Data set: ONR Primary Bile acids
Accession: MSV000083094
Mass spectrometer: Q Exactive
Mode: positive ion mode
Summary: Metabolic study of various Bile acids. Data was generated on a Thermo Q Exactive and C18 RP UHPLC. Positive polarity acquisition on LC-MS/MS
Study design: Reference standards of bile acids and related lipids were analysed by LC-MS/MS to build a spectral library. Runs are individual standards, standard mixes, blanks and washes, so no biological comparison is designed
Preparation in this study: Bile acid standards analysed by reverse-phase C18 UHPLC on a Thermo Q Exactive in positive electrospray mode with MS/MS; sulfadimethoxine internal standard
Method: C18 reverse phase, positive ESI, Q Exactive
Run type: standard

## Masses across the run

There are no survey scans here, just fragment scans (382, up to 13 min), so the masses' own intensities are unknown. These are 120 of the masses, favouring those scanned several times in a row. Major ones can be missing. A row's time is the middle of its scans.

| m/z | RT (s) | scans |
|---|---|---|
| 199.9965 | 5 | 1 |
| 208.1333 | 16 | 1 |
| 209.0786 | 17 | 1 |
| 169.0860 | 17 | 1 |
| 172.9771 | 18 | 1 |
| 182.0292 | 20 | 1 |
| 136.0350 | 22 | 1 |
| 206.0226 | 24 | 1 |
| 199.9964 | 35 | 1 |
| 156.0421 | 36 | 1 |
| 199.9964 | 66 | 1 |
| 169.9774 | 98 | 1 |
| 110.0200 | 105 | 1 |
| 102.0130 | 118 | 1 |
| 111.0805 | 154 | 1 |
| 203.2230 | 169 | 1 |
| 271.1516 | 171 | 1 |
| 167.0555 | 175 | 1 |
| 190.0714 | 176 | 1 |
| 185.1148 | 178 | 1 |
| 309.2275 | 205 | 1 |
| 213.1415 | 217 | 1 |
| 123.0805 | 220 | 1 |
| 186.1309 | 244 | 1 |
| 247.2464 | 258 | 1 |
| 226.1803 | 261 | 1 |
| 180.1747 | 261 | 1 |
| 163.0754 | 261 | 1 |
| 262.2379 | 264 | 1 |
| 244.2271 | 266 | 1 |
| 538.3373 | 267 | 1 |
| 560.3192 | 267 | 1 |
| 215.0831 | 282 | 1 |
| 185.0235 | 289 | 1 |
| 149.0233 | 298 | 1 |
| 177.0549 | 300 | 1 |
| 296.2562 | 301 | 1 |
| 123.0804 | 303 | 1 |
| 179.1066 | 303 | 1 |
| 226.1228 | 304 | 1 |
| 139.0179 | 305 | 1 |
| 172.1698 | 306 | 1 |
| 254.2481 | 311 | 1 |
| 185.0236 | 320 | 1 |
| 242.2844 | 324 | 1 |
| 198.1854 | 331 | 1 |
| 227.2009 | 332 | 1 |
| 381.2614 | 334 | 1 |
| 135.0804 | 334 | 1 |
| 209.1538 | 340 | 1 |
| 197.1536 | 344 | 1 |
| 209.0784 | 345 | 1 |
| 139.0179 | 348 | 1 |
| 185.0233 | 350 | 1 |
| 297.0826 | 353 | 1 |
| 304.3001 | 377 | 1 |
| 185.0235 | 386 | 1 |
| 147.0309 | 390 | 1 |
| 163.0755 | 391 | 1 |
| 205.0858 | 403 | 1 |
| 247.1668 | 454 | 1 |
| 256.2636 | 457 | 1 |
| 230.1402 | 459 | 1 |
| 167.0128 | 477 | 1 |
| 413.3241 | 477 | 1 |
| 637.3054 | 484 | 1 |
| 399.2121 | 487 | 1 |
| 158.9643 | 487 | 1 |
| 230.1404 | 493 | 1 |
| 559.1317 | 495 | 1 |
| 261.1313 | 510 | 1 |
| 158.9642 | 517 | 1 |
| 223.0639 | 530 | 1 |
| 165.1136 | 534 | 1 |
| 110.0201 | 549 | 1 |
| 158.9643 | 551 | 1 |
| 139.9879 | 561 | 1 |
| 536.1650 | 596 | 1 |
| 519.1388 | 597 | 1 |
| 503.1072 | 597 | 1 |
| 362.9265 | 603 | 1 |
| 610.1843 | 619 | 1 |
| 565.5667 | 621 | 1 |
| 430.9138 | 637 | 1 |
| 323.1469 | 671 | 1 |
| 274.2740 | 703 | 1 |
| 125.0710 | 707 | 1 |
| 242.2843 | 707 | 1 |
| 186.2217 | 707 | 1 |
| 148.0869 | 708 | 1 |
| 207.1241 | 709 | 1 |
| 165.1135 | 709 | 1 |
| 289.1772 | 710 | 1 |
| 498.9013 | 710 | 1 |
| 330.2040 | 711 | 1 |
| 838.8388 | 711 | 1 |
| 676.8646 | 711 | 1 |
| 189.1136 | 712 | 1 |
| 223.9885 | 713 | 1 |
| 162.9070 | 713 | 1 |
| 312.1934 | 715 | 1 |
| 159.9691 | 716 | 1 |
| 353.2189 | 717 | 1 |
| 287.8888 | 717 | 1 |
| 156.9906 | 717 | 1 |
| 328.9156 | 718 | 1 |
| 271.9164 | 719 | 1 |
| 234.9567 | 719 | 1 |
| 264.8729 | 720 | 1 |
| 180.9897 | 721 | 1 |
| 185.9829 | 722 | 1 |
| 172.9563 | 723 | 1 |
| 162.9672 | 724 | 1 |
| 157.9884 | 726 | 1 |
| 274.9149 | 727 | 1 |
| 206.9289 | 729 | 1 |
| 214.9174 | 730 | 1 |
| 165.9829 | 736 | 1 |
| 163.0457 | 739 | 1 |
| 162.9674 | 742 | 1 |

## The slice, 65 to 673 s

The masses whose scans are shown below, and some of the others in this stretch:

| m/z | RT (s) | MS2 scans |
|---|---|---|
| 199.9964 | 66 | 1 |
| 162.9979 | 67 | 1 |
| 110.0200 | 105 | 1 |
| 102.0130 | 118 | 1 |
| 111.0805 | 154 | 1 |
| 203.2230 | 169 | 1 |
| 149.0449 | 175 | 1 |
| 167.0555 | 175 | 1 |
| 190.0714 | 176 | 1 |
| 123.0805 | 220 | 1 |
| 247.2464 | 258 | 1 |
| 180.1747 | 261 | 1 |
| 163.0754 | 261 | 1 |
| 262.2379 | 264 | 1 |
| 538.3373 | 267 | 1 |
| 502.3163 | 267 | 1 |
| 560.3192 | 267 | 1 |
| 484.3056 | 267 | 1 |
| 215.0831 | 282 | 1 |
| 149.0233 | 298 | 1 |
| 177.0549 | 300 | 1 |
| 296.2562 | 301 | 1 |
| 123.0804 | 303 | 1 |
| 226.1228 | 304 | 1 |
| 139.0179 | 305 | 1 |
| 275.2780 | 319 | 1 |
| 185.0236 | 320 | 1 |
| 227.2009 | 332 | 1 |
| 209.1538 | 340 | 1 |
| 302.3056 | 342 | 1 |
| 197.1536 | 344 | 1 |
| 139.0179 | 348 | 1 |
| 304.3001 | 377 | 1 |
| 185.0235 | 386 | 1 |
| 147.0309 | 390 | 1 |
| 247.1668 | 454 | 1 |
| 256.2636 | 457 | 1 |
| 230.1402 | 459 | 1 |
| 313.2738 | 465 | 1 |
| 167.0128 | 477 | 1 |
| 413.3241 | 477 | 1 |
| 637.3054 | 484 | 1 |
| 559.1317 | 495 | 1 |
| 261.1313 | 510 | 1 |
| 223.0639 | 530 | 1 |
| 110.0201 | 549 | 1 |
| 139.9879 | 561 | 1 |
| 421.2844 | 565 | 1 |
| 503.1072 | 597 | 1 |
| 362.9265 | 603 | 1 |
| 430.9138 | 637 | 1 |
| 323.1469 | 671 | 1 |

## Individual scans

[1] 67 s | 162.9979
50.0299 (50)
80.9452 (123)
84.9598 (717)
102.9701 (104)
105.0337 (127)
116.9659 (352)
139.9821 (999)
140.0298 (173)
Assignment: Reads as inorganic or metal-containing ion. A better scan would help confirm this. Estimated probability 0.78.

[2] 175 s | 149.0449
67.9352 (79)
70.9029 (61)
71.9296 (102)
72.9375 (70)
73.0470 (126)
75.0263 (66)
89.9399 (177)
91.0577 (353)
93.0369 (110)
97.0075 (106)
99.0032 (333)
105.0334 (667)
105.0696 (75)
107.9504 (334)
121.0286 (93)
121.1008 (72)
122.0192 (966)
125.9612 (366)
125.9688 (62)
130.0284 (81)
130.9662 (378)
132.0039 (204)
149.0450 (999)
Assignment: Not annotated.

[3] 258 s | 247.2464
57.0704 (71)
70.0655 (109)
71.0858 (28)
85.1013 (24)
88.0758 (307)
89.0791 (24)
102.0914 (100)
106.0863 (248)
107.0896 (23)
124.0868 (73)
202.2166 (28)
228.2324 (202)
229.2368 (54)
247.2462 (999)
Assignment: Best ion formula, uncertain: C14H32NO2+. What was isolated is the M+1 isotope of that ion. Estimated probability 0.86.

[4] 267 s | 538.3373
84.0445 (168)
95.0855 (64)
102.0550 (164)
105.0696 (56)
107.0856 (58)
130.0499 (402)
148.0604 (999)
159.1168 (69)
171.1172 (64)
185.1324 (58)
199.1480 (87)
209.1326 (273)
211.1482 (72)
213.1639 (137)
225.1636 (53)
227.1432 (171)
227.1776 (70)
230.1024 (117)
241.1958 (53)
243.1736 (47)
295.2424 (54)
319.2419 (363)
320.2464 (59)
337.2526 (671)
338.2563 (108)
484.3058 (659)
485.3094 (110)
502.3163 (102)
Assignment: Fragment formulas: 484.3058 C29H42NO5+, 148.0604 C5H10NO4+. [M+H]+ of Glu-CA (C29H47NO8); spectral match. CC(CCC(=O)NC(CCC(=O)O)C(=O)O)C1CCC2C3C(O)CC4CC(O)CCC4(C)C3CC(O)C12C

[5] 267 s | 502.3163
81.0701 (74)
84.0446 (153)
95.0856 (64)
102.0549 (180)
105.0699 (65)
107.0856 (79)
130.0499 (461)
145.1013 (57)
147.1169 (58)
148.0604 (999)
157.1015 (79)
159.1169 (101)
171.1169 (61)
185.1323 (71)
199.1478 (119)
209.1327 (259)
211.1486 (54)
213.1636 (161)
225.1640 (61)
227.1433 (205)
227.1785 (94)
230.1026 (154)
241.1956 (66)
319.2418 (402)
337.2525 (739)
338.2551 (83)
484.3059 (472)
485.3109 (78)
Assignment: Comes out with scan 4, and together they fit one molecule, C29H47NO8, as [M+H]+ there and [M+H-2H2O]+ here. That would make the ion C29H44NO6+.

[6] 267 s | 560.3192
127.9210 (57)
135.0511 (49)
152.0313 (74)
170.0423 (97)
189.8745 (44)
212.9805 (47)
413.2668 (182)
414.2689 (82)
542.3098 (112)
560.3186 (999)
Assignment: Comes out with scan 4, and the two masses fit one molecule, C29H47NO8, as [M+H]+ there and [M+Na]+ here. Losses from the precursor: H2O to 542.3098. Fragments: 542.3098 C29H45NNaO7+, 413.2668 C24H38NaO4+, 170.0423 C5H9NNaO4+, 152.0313 C5H7NNaO3+. [M+Na]+ of C29H47NO8; a weak lead is Glu-CA, CC(CCC(=O)NC(CCC(=O)O)C(=O)O)C1CCC2C3C(O)CC4CC(O)CCC4(C)C3CC(O)C12C or something close to it. Estimated probability 0.68.
Chance of each structure for C29H47NO8 [M+Na]+:
- Glu-CA, CC(CCC(=O)NC(CCC(=O)O)C(=O)O)C1CCC2C3C(O)CC4CC(O)CCC4(C)C3CC(O)C12C, p=0.20
- CC(CCC(=O)O)C1CCC2C3C(O)CC4CC(OC(=O)CCC(N)C(=O)O)CCC4(C)C3CC(O)C12C, p=0.09
- CC(CCC(=O)NC(CCC(=O)O)C(=O)O)C1CCC2C3CCC4CC(O)CCC4(CO)C3CC(O)C12C (in silico), p=0.03
- other, p=0.68

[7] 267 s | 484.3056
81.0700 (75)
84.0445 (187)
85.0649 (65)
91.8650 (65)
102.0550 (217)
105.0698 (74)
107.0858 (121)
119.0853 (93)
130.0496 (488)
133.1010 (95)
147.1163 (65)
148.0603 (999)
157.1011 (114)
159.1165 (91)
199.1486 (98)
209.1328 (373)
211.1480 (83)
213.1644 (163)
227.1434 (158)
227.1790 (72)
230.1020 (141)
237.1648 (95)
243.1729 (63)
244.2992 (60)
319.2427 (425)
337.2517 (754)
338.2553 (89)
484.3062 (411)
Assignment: Fragment formulas: 337.2517 C24H33O+, 319.2427 C24H31+, 209.1328 C16H17+, 148.0603 C5H10NO4+, 130.0496 C5H8NO3+, 102.0550 C4H8NO2+. Best ion formula, uncertain: C29H42NO5+. Estimated probability 0.65. Class: Steroids and steroid derivatives.

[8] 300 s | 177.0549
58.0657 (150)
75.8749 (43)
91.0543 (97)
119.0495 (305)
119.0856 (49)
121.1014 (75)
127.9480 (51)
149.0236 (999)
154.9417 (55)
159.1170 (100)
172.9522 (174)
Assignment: The ion is C10H9O3+. Estimated probability 0.99.
Chance of each structure for C10H10O4 [M+H-H2O]+:
- Monoethyl phthalate, CCOC(=O)c1ccccc1C(=O)O, p=0.29
- other, p=0.71

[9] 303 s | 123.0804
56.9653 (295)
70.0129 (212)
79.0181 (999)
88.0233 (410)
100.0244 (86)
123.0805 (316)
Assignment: Likely formula C8H10O ([M+H]+, ion C8H11O+). Estimated probability 0.98.

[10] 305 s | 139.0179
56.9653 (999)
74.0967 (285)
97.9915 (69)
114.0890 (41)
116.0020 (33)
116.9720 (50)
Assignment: Reads as inorganic or metal-containing ion. Estimated probability 0.80.

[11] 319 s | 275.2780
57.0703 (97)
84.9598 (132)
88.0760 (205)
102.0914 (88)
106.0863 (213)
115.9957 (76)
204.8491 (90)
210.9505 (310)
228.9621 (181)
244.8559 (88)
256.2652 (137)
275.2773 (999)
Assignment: No confident match or formula.

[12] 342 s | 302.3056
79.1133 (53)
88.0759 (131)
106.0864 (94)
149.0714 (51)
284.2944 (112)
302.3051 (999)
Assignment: Assigned product ions: 284.2944 C18H38NO+, 106.0864 C4H12NO2+, 88.0759 C4H10NO+. Likely formula C18H39NO2 ([M+H]+, ion C18H40NO2+). Estimated probability 0.91.
Chance of each structure:
- 2,2'-(Tetradecylimino)diethanol, CCCCCCCCCCCCCCN(CCO)CCO as [M+H]+, p=0.42
- stearic acid, CCCCCCCCCCCCCCCCCC(=O)O as [M+NH4]+, p=0.23
- other, p=0.35

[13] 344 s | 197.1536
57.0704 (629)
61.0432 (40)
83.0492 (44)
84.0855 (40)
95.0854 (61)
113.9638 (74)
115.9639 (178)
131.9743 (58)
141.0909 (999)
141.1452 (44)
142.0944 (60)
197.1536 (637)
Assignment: Peaks explained: 141.0909 C8H13O2+, 95.0854 C7H11+, 83.0492 C5H7O+, 57.0704 C4H9+. Likely formula C12H20O2 ([M+H]+, ion C12H21O2+). Estimated probability 0.95.
Chance of each structure for C12H20O2 [M+H]+:
- 2-tert-butyl-5,5-dimethylcyclohexane-1,3-dione, CC1(C)CC(=O)C(C(C)(C)C)C(=O)C1, p=0.44
- 5,5-dimethyl-3-(2-methylpropoxy)cyclohex-2-en-1-one, CC(C)COC1=CC(=O)CC(C)(C)C1, p=0.06
- other, p=0.50

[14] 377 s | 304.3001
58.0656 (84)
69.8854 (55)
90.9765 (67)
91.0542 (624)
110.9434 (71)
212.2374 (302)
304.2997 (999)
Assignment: Peaks explained: 212.2374 C14H30N+, 91.0542 C7H7+, 58.0656 C3H8N+. [M]+ of C21H38N: Benzododecinium, CCCCCCCCCCCC[N+](C)(C)Cc1ccccc1, or an isomer much like it. Estimated probability 0.95. Class: Benzene and substituted derivatives.

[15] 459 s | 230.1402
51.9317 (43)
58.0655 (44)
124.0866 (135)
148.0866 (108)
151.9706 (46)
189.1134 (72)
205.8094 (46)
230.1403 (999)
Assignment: The ion is C12H16N5+. Estimated probability 1.00.

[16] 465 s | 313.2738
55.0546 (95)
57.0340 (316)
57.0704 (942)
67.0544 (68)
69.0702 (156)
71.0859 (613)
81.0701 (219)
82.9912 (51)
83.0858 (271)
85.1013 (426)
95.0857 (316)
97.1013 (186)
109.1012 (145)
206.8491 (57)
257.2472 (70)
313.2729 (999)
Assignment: Fragments: 85.1013 C6H13+, 71.0859 C5H11+, 57.0704 C4H9+, 57.0340 C3H5O+. The ion is C19H37O3+. Estimated probability 1.00. Class: Glycerolipids.

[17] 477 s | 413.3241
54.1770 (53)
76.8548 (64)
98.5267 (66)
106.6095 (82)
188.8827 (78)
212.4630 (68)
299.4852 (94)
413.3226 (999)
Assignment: The ion is C22H46NaO5+. This ion alone may not settle the call.

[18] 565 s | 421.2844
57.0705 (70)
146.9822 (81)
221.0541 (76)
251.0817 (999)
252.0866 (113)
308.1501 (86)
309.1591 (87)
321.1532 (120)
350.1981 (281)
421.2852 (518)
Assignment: Assigned ions: 309.1591 C19H21N2O2+, 251.0817 C15H11N2O2+, 57.0705 C4H9+. Likely formula C27H36N2O2 ([M+H]+, ion C27H37N2O2+). Estimated probability 0.98. Class: Anthracenes.
Chance of each structure for C27H36N2O2 [M+H]+:
- 1-(2-ethylhexylamino)-4-(pentylamino)anthracene-9,10-dione, CCCCCNc1ccc(NCC(CC)CCCC)c2c1C(=O)c1ccccc1C2=O, p=0.10
- CCCCCCCCNc1ccc(NCCCCC)c2c1C(=O)c1ccccc1C2=O (in silico), p=0.09
- CCCCC(CC)CNc1ccc(NCCC(C)C)c2c1C(=O)c1ccccc1C2=O, p=0.09
- other, p=0.72

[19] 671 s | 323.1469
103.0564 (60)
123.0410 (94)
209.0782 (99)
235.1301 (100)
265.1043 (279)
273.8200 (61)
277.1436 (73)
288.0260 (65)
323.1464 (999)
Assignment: Likely formula C15H24O6 ([M+Na]+, ion C15H24NaO6+). Estimated probability 0.94.
Chance of each structure for C15H24O6 [M+Na]+:
- C=CCOC1C(C2COC(C)(C)O2)OC2OC(C)(C)OC21, p=0.06
- C=CCC1(O)C(C2COC(C)(C)O2)OC2OC(C)(C)OC21, p=0.06
- C=CC1(O)C2OC(C)(C)OC2OC1(C)C1COC(C)(C)O1, p=0.03
- other, p=0.85

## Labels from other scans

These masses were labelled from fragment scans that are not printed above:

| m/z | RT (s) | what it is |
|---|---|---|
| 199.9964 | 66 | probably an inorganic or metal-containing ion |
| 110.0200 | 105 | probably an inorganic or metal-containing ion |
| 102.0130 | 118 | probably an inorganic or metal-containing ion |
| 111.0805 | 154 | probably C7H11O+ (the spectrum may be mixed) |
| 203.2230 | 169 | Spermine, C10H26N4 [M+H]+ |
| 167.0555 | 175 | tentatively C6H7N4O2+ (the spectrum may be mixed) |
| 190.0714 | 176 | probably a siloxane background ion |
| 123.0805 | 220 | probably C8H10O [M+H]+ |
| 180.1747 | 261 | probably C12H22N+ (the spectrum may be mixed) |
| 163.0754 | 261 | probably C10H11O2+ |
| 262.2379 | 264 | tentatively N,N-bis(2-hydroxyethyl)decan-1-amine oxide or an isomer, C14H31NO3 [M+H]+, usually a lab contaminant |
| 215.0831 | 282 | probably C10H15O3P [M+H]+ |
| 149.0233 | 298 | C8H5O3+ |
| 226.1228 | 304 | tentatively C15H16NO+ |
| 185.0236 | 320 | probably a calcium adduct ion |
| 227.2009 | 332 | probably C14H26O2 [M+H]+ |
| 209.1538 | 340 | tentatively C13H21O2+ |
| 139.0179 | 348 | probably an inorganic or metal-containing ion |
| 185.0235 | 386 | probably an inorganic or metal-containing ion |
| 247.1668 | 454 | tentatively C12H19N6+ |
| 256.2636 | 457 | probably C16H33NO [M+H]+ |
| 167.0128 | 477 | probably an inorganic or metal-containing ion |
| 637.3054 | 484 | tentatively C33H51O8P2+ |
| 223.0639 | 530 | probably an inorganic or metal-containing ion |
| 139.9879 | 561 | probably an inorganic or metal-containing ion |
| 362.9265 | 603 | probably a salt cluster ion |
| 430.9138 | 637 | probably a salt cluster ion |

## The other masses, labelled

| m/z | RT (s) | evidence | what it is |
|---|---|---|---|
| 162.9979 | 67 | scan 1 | probably an inorganic or metal-containing ion |
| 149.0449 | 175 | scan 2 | no label |
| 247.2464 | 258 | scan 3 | perhaps an isotope peak of C14H32NO2+ |
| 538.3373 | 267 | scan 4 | putatively Glu-CA, C29H47NO8 [M+H]+ |
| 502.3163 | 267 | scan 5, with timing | probably [M+H-2H2O]+ of the molecule that gives 538.3373 (putatively Glu-CA) |
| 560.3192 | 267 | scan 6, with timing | probably [M+Na]+ of the molecule that gives 538.3373 (putatively Glu-CA) |
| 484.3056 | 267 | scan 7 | tentatively C29H42NO5+ |
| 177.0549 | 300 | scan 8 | C10H9O3+ |
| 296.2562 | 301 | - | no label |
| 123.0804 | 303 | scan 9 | probably C8H10O [M+H]+ |
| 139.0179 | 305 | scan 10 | probably an inorganic or metal-containing ion |
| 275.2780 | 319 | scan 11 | no label |
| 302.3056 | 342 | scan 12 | probably C18H39NO2 [M+H]+ |
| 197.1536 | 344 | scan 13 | probably C12H20O2 [M+H]+ |
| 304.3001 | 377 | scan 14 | Benzododecinium or an isomer, C21H38N [M]+, usually a lab contaminant |
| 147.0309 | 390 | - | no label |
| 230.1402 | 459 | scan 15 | C12H16N5+ |
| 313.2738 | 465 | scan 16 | C19H37O3+ |
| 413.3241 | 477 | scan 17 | probably C22H46NaO5+ |
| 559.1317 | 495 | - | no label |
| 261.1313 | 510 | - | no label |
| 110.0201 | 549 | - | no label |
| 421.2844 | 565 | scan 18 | probably C27H36N2O2 [M+H]+ |
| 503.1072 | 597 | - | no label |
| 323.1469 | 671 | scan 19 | probably C15H24O6 [M+Na]+ |

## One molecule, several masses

- At 267 s, 3 masses probably come from one molecule, putatively Glu-CA (C29H47NO8): 538.3373 [M+H]+, 560.3192 [M+Na]+ and 502.3163 [M+H-2H2O]+.